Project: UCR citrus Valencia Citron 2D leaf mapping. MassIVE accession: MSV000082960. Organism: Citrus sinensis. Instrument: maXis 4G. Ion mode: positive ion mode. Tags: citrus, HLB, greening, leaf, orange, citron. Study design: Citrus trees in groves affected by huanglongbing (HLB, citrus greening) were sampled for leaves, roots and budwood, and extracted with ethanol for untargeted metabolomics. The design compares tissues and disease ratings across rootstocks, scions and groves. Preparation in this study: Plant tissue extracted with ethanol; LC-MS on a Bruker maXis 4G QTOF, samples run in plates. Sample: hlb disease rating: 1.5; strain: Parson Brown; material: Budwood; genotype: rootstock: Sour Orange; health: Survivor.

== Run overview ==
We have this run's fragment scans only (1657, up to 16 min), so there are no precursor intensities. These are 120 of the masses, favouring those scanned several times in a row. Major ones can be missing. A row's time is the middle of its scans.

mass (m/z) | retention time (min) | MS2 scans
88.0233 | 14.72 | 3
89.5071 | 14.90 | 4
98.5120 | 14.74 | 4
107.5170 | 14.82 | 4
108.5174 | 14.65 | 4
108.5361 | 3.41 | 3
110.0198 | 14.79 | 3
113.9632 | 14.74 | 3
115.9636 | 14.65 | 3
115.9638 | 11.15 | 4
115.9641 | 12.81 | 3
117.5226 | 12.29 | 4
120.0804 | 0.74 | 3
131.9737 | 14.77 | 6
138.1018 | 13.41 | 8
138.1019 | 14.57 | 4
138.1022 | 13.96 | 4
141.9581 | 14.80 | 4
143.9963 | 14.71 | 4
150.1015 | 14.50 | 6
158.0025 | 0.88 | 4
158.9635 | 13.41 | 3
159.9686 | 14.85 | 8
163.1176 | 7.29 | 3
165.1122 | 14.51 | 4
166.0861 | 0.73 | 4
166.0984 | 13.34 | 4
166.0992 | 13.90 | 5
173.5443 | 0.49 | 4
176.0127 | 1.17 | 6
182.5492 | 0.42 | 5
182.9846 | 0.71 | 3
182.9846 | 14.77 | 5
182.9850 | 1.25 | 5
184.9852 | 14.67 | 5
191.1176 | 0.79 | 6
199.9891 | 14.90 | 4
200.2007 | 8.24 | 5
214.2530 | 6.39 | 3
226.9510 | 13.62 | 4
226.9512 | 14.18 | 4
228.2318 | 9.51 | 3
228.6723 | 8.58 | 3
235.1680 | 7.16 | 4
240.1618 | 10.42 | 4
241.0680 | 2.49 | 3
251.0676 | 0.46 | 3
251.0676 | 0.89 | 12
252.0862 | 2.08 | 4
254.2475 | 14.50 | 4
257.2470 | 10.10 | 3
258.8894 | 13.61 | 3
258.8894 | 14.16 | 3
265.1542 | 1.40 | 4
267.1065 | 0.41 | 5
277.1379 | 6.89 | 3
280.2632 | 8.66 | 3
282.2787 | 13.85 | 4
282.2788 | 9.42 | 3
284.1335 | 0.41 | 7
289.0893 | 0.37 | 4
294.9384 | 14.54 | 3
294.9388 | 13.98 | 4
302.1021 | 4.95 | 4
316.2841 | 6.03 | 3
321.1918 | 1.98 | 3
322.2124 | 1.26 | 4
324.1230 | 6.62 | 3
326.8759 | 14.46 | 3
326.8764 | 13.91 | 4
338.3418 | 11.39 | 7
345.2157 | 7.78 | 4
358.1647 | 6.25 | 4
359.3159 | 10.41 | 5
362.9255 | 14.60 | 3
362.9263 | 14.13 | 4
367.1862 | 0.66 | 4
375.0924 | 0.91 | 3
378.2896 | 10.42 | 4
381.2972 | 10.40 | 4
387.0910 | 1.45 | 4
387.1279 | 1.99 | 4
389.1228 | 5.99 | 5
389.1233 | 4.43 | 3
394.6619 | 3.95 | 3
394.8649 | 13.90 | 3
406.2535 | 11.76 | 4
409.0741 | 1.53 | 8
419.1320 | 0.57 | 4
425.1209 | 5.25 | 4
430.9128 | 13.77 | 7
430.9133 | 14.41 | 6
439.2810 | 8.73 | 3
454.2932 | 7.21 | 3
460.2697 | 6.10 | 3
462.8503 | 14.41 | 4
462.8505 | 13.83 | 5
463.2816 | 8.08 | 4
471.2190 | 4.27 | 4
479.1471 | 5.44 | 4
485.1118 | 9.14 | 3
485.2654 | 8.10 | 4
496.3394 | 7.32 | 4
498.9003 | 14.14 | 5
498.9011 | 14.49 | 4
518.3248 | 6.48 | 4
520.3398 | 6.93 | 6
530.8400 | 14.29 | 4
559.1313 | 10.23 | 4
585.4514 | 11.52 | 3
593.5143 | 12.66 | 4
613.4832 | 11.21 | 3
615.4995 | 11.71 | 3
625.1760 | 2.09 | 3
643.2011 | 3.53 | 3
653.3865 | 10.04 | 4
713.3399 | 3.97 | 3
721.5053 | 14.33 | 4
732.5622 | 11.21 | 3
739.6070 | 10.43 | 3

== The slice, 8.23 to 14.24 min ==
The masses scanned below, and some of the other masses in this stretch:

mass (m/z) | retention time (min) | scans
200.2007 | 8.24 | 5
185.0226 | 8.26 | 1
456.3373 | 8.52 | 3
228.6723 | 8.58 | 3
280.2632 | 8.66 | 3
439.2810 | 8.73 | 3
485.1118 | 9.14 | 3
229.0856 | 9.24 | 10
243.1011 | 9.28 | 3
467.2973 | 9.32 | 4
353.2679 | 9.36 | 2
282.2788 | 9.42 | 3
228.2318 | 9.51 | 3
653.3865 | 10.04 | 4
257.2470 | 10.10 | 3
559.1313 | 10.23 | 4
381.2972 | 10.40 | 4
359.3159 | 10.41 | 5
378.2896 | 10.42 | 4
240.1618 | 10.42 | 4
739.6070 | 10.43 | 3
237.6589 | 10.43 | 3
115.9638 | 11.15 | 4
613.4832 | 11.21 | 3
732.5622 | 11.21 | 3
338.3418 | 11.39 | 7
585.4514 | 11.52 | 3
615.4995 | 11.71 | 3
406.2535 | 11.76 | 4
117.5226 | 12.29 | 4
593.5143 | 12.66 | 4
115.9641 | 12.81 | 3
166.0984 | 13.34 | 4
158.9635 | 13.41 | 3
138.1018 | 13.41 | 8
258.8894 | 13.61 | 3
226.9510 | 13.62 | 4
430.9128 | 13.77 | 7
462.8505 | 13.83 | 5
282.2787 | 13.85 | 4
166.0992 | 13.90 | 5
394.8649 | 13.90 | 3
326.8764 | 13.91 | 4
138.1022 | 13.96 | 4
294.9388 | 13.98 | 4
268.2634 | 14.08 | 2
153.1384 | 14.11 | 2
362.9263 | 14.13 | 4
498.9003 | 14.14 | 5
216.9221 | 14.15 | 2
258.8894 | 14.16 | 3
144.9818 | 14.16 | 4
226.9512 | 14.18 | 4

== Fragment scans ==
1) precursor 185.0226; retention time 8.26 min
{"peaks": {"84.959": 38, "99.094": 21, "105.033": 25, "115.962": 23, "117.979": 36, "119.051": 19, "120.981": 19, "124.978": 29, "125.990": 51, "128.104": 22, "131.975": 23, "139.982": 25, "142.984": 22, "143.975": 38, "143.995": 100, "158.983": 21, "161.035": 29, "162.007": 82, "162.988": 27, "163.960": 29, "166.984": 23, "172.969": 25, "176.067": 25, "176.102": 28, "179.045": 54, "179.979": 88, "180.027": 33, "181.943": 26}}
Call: Tentative composition C6H6ClN4O+. Much of the strong signal is not assigned to this ion.

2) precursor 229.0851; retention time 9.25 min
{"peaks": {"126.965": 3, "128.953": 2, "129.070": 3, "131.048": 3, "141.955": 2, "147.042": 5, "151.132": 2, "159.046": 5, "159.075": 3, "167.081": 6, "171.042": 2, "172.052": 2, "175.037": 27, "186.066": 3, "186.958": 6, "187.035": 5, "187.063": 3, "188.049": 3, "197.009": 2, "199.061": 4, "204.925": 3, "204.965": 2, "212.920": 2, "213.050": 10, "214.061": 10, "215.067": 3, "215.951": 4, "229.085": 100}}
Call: Tentative composition C14H13O3+.

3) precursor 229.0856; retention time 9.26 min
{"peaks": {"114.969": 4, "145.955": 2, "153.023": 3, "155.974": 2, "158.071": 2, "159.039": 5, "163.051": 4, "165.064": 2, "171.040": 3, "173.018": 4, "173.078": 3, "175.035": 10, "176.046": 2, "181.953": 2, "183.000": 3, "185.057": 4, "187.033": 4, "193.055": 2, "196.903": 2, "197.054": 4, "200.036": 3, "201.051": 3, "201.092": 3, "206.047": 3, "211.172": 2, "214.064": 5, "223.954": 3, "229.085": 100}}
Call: The ion is C14H13O3+. A better scan would help confirm this.

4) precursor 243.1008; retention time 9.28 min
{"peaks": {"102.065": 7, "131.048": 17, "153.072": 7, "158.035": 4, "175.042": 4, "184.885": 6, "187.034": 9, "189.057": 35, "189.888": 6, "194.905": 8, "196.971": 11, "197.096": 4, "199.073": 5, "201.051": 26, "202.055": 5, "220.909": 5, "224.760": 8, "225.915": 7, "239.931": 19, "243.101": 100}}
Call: The ion is C15H15O3+.

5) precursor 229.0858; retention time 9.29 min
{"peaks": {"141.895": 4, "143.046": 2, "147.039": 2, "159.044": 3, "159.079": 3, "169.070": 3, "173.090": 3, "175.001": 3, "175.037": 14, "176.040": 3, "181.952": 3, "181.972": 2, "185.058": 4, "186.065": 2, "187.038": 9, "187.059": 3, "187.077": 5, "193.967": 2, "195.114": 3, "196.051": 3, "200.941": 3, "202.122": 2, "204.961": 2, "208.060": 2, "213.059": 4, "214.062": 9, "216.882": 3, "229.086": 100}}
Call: The ion is C14H13O3+.

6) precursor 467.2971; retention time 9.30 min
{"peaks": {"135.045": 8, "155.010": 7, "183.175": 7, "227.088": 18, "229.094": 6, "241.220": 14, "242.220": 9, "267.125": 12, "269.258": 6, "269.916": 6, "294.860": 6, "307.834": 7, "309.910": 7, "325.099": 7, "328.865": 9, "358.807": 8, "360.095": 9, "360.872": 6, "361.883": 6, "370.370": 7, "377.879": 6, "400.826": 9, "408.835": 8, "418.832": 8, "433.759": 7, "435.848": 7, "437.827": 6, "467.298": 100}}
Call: Tentative composition C24H44NaO7+. Another ion of the same compound would help confirm this.

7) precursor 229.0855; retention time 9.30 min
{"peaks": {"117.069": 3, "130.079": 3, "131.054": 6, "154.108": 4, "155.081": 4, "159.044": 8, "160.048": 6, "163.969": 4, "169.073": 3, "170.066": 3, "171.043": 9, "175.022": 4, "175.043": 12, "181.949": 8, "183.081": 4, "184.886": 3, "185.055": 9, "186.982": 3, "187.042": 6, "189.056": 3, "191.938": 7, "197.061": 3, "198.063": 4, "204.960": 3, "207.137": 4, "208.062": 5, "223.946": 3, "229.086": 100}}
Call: Tentative composition C14H13O3+.

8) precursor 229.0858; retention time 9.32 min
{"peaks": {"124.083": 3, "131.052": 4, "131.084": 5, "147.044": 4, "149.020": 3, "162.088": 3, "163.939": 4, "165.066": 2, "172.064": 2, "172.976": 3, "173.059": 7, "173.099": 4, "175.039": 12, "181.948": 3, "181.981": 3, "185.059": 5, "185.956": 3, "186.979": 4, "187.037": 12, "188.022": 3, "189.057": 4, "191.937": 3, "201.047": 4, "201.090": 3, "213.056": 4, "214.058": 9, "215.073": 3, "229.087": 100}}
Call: The ion is C14H13O3+.

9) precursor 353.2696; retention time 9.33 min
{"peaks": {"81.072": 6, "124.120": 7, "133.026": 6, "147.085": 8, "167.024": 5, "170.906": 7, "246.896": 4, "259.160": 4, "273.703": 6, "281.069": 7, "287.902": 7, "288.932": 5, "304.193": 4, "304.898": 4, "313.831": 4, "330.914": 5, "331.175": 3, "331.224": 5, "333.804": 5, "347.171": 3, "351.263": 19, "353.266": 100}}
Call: Tentative composition C19H38NaO4+. Another ion of the same compound would help confirm this.

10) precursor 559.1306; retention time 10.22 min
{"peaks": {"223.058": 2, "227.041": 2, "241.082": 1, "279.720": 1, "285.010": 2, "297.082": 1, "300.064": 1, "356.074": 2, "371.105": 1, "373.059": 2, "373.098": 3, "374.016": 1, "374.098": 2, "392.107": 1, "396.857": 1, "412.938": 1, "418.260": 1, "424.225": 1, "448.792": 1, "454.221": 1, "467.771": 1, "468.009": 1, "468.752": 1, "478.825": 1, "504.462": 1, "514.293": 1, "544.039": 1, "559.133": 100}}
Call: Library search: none. Ranked ion formulas (unconfirmed): C23H27O16+, score 0.58. Top candidate: [M+H]+ of C23H26O16. If C23H27O16+: assigned ions: 373.098 C12H21O13+, 373.059 C11H17O14+, 297.082 C10H17O10+, 285.010 C7H9O12+, 227.041 C6H11O9+, 223.058 C11H11O5+.

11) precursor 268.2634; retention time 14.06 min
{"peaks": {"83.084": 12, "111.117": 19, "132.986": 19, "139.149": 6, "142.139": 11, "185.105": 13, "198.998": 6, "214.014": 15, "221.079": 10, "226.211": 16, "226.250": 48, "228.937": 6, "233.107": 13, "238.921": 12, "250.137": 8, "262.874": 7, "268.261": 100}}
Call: Tentative composition C17H34NO+.

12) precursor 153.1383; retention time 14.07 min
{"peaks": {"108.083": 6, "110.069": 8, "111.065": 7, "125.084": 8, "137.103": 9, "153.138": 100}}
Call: Tentative composition C9H17N2+.

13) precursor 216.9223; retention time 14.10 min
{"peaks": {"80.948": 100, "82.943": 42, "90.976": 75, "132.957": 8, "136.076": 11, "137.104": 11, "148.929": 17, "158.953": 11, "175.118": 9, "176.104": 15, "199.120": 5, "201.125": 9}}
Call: Likely inorganic or metal-containing ion. Confidence 0.80.

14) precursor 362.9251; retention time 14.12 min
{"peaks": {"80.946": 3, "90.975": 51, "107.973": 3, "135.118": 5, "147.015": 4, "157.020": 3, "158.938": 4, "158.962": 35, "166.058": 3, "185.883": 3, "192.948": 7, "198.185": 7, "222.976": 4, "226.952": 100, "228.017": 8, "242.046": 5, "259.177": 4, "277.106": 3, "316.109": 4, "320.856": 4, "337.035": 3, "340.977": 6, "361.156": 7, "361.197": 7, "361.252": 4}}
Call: Likely salt cluster ion. Confidence 0.80.

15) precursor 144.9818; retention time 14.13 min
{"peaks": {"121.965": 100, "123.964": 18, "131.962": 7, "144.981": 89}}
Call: Likely inorganic or metal-containing ion. Confidence 0.80.

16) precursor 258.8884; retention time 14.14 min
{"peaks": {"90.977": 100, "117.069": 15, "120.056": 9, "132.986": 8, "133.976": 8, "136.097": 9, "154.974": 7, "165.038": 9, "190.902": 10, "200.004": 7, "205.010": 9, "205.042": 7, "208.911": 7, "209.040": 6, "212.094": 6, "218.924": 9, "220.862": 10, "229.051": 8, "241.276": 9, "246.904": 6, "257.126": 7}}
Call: Likely salt cluster ion: CH5O4Cl2Na3K+. A better scan would help confirm this. Confidence 0.94.

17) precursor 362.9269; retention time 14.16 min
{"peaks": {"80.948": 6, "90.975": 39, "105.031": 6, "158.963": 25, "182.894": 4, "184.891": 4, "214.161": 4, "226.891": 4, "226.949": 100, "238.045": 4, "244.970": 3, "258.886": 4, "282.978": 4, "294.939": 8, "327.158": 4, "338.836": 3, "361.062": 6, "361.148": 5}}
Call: Likely salt cluster ion. Confidence 0.80.

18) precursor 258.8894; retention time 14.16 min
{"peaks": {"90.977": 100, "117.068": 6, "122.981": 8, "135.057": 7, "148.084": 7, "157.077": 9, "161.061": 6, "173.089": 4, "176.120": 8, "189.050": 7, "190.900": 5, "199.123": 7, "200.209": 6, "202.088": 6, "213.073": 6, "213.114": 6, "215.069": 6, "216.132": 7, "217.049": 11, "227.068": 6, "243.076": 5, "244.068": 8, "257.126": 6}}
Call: Likely salt cluster ion: CH5O4Cl2Na3K+. A better scan would help confirm this. Confidence 0.94.

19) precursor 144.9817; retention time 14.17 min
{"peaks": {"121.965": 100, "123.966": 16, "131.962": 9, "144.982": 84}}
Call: Likely inorganic or metal-containing ion. Confidence 0.80.

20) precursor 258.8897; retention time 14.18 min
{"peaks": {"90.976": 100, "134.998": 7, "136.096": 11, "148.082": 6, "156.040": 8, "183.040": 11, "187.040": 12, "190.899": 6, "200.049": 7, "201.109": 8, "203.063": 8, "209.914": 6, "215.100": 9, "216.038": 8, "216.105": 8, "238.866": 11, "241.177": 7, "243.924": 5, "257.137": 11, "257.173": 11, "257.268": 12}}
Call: Likely salt cluster ion: CH5O4Cl2Na3K+. A better scan would help confirm this. Confidence 0.94.

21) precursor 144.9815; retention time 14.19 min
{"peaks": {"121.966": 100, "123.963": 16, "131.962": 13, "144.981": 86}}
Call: Likely inorganic or metal-containing ion. Confidence 0.80.

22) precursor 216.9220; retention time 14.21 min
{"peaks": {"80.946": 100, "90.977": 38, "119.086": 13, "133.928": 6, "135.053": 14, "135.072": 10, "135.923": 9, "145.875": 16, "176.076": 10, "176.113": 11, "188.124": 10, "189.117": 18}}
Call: Likely salt cluster ion: C2H2O4ClNa4+. A better scan would help confirm this. Confidence 0.95.

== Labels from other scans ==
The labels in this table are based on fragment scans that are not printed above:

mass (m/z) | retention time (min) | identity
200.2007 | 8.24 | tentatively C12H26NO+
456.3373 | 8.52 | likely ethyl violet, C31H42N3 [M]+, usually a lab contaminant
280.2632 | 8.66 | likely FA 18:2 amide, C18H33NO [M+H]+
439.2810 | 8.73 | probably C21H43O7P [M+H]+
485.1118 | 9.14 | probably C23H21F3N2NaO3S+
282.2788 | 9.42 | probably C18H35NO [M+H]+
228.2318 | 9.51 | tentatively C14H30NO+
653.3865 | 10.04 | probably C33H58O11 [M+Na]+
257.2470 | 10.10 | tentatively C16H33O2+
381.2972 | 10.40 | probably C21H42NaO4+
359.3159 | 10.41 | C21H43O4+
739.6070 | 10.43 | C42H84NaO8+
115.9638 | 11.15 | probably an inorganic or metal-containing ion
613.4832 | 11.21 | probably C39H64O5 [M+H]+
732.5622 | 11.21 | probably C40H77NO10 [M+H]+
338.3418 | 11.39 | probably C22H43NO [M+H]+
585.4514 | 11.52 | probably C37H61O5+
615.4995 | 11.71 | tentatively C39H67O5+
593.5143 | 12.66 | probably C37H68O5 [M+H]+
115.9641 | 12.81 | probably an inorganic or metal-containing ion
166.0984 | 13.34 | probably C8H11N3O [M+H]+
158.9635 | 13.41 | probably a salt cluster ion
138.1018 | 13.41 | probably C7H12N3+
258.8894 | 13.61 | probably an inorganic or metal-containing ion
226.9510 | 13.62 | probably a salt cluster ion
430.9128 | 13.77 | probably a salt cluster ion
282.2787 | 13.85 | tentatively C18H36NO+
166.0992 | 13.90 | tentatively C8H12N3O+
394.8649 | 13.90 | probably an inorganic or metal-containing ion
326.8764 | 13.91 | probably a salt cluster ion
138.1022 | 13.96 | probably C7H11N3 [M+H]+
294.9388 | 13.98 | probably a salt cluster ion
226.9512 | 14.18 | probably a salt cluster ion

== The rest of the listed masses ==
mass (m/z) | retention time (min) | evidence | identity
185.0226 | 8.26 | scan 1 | tentatively C6H6ClN4O+ (the spectrum may be mixed)
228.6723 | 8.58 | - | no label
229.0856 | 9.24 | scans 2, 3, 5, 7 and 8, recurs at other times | tentatively C14H13O3+ (perhaps background, or a peak's tail)
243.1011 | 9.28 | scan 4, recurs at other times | probably C15H15O3+ (perhaps background, or a peak's tail)
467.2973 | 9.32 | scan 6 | tentatively C24H44NaO7+
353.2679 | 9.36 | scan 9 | tentatively C19H38NaO4+
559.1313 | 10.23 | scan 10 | no label
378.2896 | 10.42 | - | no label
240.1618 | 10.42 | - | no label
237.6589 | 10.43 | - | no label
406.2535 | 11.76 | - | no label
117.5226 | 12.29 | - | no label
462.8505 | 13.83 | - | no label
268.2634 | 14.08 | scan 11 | tentatively C17H34NO+
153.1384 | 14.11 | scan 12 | tentatively C9H17N2+
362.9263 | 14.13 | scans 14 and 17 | probably a salt cluster ion
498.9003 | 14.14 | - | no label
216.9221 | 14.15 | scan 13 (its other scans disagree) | probably an inorganic or metal-containing ion
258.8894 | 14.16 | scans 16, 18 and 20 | probably a salt cluster ion
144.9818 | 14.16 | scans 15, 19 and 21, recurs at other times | probably an inorganic or metal-containing ion (perhaps background, or a peak's tail)